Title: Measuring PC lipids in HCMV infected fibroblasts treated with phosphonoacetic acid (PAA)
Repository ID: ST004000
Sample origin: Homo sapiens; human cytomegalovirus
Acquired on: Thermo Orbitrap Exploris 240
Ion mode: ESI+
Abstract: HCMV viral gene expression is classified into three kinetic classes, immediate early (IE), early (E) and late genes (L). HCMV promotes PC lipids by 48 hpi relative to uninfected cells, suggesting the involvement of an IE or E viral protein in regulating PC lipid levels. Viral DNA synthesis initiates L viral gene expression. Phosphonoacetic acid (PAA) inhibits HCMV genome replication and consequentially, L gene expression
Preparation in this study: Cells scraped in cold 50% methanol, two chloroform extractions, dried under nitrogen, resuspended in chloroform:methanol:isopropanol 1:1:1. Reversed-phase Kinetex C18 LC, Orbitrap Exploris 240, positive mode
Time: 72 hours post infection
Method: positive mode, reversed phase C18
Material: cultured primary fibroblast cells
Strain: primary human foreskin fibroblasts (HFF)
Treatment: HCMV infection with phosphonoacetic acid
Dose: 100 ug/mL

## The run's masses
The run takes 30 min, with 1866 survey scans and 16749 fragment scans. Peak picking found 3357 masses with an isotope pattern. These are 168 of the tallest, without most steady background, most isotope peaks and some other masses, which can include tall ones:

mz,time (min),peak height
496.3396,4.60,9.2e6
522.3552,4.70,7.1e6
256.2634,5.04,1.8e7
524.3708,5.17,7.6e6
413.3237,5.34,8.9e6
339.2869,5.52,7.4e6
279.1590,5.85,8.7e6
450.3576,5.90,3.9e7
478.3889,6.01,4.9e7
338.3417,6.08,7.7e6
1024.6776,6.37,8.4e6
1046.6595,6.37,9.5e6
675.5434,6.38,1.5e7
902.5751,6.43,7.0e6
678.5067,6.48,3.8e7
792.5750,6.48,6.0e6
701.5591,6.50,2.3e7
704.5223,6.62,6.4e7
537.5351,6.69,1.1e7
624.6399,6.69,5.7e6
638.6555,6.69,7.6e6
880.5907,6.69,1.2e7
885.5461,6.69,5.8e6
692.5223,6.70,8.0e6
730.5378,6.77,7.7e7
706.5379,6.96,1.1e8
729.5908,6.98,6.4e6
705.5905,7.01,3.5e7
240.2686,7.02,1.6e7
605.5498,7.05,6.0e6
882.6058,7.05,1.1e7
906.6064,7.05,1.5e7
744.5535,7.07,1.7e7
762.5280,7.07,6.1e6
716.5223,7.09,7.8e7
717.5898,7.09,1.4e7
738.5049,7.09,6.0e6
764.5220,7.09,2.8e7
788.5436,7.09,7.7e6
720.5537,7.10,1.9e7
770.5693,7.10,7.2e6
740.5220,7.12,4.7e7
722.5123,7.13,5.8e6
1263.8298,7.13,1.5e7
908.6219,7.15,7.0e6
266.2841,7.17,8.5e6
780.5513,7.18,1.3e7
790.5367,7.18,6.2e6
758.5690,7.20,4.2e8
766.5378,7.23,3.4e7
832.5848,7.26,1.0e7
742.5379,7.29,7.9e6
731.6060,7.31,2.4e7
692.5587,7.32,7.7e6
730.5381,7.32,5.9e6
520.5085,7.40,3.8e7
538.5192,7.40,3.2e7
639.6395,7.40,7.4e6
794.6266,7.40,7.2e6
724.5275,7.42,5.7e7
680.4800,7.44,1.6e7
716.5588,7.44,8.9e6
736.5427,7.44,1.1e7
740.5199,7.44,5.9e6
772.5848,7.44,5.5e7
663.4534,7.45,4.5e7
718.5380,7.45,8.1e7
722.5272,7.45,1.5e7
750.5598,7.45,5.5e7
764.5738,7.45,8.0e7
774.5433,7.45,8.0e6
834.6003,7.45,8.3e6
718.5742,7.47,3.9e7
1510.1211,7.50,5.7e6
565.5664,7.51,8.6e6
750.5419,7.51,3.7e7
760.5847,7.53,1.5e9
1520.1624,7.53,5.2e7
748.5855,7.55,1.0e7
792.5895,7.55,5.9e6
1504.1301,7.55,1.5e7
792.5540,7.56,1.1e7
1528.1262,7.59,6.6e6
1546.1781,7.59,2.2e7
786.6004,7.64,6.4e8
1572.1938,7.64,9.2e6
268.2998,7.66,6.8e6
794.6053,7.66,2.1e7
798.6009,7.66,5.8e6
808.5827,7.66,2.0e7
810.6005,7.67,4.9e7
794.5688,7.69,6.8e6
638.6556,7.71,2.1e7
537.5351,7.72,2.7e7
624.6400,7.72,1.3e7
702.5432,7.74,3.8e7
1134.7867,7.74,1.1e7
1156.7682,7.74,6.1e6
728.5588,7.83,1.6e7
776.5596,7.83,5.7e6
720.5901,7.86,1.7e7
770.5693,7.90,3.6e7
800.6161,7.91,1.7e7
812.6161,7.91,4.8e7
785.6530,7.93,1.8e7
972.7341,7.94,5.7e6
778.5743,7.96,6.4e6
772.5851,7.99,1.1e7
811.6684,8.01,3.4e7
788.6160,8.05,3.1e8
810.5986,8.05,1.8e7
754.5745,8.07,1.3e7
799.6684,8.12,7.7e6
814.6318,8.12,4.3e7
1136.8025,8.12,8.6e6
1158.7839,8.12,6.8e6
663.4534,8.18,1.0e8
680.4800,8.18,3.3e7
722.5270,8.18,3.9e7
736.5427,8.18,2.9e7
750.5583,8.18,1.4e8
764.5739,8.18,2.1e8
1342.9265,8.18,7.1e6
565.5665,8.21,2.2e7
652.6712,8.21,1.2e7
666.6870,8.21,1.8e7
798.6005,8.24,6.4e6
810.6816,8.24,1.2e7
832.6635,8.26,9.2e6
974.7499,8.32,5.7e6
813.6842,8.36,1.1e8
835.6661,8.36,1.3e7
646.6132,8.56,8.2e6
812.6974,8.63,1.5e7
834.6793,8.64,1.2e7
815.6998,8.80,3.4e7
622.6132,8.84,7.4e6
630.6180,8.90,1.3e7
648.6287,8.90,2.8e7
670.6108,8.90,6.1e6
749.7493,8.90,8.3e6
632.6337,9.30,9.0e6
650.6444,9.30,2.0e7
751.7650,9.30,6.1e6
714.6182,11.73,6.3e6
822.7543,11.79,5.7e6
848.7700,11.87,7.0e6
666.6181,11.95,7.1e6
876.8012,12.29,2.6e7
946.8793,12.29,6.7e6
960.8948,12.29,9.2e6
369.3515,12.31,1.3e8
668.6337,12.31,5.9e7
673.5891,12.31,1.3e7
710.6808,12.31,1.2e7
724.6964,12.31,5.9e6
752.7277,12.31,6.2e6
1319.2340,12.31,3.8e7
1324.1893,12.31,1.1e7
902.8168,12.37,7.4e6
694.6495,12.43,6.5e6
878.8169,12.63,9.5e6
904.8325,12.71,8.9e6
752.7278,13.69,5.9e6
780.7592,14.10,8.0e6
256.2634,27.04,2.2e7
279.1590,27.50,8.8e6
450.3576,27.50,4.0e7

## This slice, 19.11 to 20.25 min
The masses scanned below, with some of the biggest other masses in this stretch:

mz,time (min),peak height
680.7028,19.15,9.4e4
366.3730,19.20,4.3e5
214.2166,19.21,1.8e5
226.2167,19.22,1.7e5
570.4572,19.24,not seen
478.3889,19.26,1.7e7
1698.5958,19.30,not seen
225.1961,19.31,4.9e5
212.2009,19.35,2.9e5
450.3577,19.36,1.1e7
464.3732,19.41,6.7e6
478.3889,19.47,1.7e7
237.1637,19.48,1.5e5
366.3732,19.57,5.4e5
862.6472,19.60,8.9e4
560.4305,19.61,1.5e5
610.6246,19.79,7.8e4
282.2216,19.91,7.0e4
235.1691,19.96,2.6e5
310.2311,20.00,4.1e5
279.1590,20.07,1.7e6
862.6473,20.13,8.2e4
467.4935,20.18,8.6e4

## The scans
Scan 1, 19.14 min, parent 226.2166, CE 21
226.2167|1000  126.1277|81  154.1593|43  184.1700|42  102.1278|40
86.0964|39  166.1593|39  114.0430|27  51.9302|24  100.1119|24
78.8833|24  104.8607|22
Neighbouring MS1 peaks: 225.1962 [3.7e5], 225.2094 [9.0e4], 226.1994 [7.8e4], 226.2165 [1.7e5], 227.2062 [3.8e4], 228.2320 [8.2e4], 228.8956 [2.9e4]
Composition C14H28NO+; not identified further.
Peaks: m/z 86.0964 C5H12N+ (C9H16O lost) | m/z 100.1119 C6H14N+ (C8H14O lost) | m/z 102.1278 C6H16N+ (C8H12O lost) | m/z 126.1277 C8H16N+ (C6H12O lost) | m/z 154.1593 C10H20N+ (C4H8O lost) | m/z 166.1593 C11H20N+ (C3H8O lost) | m/z 184.1700 C11H22NO+ (C3H6 lost) | m/z 226.2167 C14H28NO+ precursor

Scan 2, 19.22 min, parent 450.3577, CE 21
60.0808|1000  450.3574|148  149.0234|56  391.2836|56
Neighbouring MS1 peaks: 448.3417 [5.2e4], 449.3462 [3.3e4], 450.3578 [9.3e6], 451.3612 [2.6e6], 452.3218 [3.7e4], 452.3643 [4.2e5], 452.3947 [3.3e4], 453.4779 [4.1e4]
Composition C27H48NO4+; not identified further.
Peaks: m/z 60.0808 C3H10N+ | m/z 149.0234 C8H5O3+ | m/z 391.2836 C24H39O4+ (C3H9N lost) | m/z 450.3574 C27H48NO4+ precursor

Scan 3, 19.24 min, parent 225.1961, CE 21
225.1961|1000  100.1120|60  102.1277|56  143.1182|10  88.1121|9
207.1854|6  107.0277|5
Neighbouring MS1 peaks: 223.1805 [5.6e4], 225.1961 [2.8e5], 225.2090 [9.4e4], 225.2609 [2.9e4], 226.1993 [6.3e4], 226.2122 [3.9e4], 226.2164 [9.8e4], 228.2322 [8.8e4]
Best structure, with high confidence: Dicyclohexylurea, O=C(NC1CCCCC1)NC1CCCCC1 (C13H24N2O, [M+H]+). Class: Organic carbonic acids and derivatives.
Peaks: m/z 88.1121 C5H14N+ (C8H11NO lost) | m/z 100.1120 C6H14N+ from *NC1CCCCC1 | m/z 102.1277 C6H16N+ (C7H9NO lost) | m/z 143.1182 C7H15N2O+ from *NC(=O)NC1CCCCC1 | m/z 207.1854 C13H23N2+ (H2O lost) | m/z 225.1961 C13H25N2O+ precursor
Possible structures for C13H24N2O [M+H]+ (probability): Dicyclohexylurea, O=C(NC1CCCCC1)NC1CCCCC1 (0.92) | something else (0.08)

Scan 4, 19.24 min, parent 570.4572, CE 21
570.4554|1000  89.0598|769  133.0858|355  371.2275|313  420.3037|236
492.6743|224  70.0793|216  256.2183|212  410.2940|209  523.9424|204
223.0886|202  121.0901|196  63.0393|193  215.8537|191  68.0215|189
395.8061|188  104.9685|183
Formula: undetermined. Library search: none.

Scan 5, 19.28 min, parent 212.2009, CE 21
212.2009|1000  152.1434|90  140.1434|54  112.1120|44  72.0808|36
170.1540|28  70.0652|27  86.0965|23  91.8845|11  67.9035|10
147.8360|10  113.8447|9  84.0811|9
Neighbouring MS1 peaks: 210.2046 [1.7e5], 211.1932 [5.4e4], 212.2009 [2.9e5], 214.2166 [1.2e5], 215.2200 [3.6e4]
Composition C13H26NO+; not identified further.
Peaks: m/z 70.0652 C4H8N+ (C9H18O lost) | m/z 72.0808 C4H10N+ (C9H16O lost) | m/z 84.0811 C5H10N+ (C8H16O lost) | m/z 86.0965 C5H12N+ (C8H14O lost) | m/z 112.1120 C7H14N+ (C6H12O lost) | m/z 140.1434 C9H18N+ (C4H8O lost) | m/z 152.1434 C10H18N+ (C3H8O lost) | m/z 170.1540 C10H20NO+ (C3H6 lost) | m/z 212.2009 C13H26NO+ precursor

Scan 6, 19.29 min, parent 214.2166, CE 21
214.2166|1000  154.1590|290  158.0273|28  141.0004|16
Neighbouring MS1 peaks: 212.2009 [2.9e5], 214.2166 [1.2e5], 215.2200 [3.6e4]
Likely formula C13H27NO ([M+H]+, ion C13H28NO+).
Peaks: m/z 154.1590 C10H20N+ (C3H8O lost) | m/z 214.2166 C13H28NO+ precursor

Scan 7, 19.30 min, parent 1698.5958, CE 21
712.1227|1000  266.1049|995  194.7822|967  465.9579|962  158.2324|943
Best ion formula, uncertain: C82H94Cl2N13O23+. Some main peaks are unassigned, so the spectrum may be mixed.

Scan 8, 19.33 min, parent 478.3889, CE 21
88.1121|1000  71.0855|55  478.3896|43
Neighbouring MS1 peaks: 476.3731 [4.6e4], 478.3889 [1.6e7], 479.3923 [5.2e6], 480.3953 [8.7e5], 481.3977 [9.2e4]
Composition C29H52NO4+; not identified further.
Peaks: m/z 71.0855 C5H11+ | m/z 88.1121 C5H14N+ | m/z 478.3896 C29H52NO4+ precursor

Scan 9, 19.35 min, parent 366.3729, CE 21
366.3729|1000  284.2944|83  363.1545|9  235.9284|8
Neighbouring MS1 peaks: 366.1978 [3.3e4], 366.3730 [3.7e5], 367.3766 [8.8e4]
Composition C24H48NO+; not identified further.
Peaks: m/z 284.2944 C18H38NO+ (C6H10 lost) | m/z 366.3729 C24H48NO+ precursor

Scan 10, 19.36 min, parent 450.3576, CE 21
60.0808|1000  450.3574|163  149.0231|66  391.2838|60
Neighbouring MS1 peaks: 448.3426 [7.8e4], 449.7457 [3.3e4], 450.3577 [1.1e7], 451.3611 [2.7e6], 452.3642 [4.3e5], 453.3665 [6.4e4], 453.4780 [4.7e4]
Composition C27H48NO4+; not identified further.
Peaks: m/z 60.0808 C3H10N+ | m/z 149.0231 C8H5O3+ | m/z 391.2838 C24H39O4+ (C3H9N lost) | m/z 450.3574 C27H48NO4+ precursor

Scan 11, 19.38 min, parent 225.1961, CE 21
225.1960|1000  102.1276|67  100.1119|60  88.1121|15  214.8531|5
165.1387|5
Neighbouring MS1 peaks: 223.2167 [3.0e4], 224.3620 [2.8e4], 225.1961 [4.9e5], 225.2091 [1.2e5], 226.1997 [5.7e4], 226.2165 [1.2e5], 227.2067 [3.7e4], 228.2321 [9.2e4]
Best structure, with high confidence: Dicyclohexylurea, O=C(NC1CCCCC1)NC1CCCCC1 (C13H24N2O, [M+H]+). Class: Organic carbonic acids and derivatives.
Peaks: m/z 88.1121 C5H14N+ (C8H11NO lost) | m/z 100.1119 C6H14N+ from *NC1CCCCC1 | m/z 102.1276 C6H16N+ (C7H9NO lost) | m/z 165.1387 C10H17N2+ (C3H8O lost) | m/z 225.1960 C13H25N2O+ precursor
Possible structures for C13H24N2O [M+H]+ (probability): Dicyclohexylurea, O=C(NC1CCCCC1)NC1CCCCC1 (0.92) | something else (0.08)

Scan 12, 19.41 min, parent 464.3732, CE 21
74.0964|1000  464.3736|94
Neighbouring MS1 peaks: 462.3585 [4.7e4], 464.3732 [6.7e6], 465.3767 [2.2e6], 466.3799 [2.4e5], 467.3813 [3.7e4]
Best ion formula, uncertain: C28H50NO4+. Class: Steroids and steroid derivatives.
Peaks: m/z 74.0964 C4H12N+ | m/z 464.3736 C28H50NO4+ precursor

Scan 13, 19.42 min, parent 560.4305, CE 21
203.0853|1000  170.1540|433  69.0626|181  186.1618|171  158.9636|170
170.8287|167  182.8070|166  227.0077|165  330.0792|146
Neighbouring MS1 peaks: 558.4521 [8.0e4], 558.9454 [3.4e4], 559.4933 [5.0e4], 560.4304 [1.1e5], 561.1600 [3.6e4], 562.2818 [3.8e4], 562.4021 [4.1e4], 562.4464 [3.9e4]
Formula candidates: C34H58NO5+, score 0.52. If C34H58NO5+: assigned product ions: 203.0853 C16H11+, 170.1540 C10H20NO+. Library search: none.

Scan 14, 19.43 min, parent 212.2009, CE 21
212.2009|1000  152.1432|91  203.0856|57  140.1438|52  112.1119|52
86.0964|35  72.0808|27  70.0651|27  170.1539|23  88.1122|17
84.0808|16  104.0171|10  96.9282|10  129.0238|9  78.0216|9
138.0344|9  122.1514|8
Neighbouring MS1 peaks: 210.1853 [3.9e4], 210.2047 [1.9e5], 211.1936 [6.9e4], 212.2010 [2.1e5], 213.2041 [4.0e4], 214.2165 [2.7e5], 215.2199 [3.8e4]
Composition C13H26NO+; not identified further.
Peaks: m/z 70.0651 C4H8N+ (C9H18O lost) | m/z 72.0808 C4H10N+ (C9H16O lost) | m/z 84.0808 C5H10N+ (C8H16O lost) | m/z 86.0964 C5H12N+ (C8H14O lost) | m/z 88.1122 C5H14N+ (C8H12O lost) | m/z 112.1119 C7H14N+ (C6H12O lost) | m/z 140.1438 C9H18N+ (C4H8O lost) | m/z 152.1432 C10H18N+ (C3H8O lost) | m/z 170.1539 C10H20NO+ (C3H6 lost) | m/z 212.2009 C13H26NO+ precursor

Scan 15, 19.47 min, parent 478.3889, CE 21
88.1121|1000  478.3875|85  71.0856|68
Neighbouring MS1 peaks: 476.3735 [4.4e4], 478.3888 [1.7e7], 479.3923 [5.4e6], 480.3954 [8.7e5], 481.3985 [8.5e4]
Composition C29H52NO4+; not identified further.
Peaks: m/z 71.0856 C5H11+ | m/z 88.1121 C5H14N+ | m/z 478.3875 C29H52NO4+ precursor

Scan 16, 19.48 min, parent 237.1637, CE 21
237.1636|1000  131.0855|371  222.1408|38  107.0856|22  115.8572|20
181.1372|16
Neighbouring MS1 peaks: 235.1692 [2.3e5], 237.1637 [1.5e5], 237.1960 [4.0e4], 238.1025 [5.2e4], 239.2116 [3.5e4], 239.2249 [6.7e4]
Composition C18H21+; not identified further.
Peaks: m/z 107.0856 C8H11+ (C10H10 lost) | m/z 131.0855 C10H11+ (C8H10 lost) | m/z 222.1408 C17H18+• | m/z 237.1636 C18H21+ precursor

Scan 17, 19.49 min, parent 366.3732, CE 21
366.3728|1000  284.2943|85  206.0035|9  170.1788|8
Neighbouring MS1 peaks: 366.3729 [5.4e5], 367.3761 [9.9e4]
Composition C24H48NO+; not identified further.
Peaks: m/z 284.2943 C18H38NO+ (C6H10 lost) | m/z 366.3728 C24H48NO+ precursor
Possible structures for C24H47NO [M+H]+ (probability): N-cyclohexyloctadecanamide, CCCCCCCCCCCCCCCCCC(=O)NC1CCCCC1 (0.09) | N-(3-ethylcyclobutyl)octadecanamide, CCCCCCCCCCCCCCCCCC(=O)NC1CC(CC)C1 (0.03) | something else (0.88)

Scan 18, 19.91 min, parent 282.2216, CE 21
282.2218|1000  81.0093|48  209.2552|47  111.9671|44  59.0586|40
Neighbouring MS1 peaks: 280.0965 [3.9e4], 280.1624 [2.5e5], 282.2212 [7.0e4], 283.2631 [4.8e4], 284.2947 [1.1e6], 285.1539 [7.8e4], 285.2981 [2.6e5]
Best ion formula, uncertain: C20H28N+.

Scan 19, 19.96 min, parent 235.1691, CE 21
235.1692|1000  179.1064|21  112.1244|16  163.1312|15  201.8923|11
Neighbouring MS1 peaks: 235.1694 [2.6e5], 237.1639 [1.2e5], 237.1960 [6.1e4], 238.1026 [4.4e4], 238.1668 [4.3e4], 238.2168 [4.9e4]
Composition C15H23O2+; not identified further.
Peaks: m/z 179.1064 C11H15O2+ (C4H8 lost) | m/z 235.1692 C15H23O2+ precursor

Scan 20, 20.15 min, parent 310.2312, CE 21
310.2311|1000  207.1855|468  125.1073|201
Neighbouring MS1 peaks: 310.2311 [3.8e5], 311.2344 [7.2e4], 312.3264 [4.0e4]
Tentatively N,N'-dicyclohexylthiomorpholine-4-carboximidamide, C1CCC(N=C(NC2CCCCC2)N2CCSCC2)CC1 (C17H31N3S, [M+H]+). This scan alone may not settle the call.
Peaks: m/z 125.1073 C7H13N2+ (C10H19NS lost) | m/z 207.1855 C13H23N2+ (C4H9NS lost) | m/z 310.2311 C17H32N3S+ precursor
Possible structures for C17H31N3S [M+H]+ (probability): N,N'-dicyclohexylthiomorpholine-4-carboximidamide, C1CCC(N=C(NC2CCCCC2)N2CCSCC2)CC1 (0.52) | something else (0.48)

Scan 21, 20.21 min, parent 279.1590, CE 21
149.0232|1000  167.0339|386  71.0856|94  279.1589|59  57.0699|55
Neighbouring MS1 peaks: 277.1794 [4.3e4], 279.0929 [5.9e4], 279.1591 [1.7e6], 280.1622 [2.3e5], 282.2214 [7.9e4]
Tentatively MEHP, CCCCC(CC)COC(=O)c1ccccc1C(=O)O (C16H22O4, [M+H]+). Class: Benzene and substituted derivatives.
Peaks: m/z 57.0699 C4H9+ | m/z 71.0856 C5H11+ | m/z 149.0232 C8H5O3+ (C8H18O lost) | m/z 167.0339 C8H7O4+ (C8H16 lost) | m/z 279.1589 C16H23O4+ precursor
Possible structures for C16H22O4 [M+H]+ (probability): MEHP, CCCCC(CC)COC(=O)c1ccccc1C(=O)O (0.67) | Octyl hydrogen phthalate, CCCCCCCCOC(=O)c1ccccc1C(=O)O (0.04) | something else (0.29)

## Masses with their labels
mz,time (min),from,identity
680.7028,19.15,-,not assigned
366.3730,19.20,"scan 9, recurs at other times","C24H48NO+ (perhaps background, or a peak's tail)"
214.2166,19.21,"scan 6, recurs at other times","probably C13H27NO [M+H]+ (perhaps background, or a peak's tail)"
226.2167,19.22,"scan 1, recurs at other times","C14H28NO+ (perhaps background, or a peak's tail)"
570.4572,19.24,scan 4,not assigned
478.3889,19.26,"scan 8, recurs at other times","C29H52NO4+ (perhaps background, or a peak's tail)"
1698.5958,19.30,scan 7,"tentatively C82H94Cl2N13O23+ (the spectrum may be mixed) (not in the survey scan, so doubtful)"
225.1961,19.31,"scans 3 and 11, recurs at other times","Dicyclohexylurea, C13H24N2O [M+H]+, usually a lab contaminant (perhaps background, or a peak's tail)"
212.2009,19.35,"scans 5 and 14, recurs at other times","C13H26NO+ (perhaps background, or a peak's tail)"
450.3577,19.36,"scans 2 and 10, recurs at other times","C27H48NO4+ (perhaps background, or a peak's tail)"
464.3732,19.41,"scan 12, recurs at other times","tentatively C28H50NO4+ (perhaps background, or a peak's tail)"
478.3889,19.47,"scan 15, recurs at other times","C29H52NO4+ (perhaps background, or a peak's tail)"
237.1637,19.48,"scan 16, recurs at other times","C18H21+ (perhaps background, or a peak's tail)"
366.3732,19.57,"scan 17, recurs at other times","C24H48NO+ (perhaps background, or a peak's tail)"
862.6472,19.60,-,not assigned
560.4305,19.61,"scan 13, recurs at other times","not assigned (perhaps background, or a peak's tail)"
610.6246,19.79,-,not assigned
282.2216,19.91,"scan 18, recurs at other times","tentatively C20H28N+ (perhaps background, or a peak's tail)"
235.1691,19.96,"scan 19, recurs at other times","C15H23O2+ (perhaps background, or a peak's tail)"
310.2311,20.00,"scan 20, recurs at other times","tentatively N,N'-dicyclohexylthiomorpholine-4-carboximidamide, C17H31N3S [M+H]+ (perhaps background, or a peak's tail)"
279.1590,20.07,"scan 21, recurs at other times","tentatively MEHP, C16H22O4 [M+H]+, usually a lab contaminant (perhaps background, or a peak's tail)"
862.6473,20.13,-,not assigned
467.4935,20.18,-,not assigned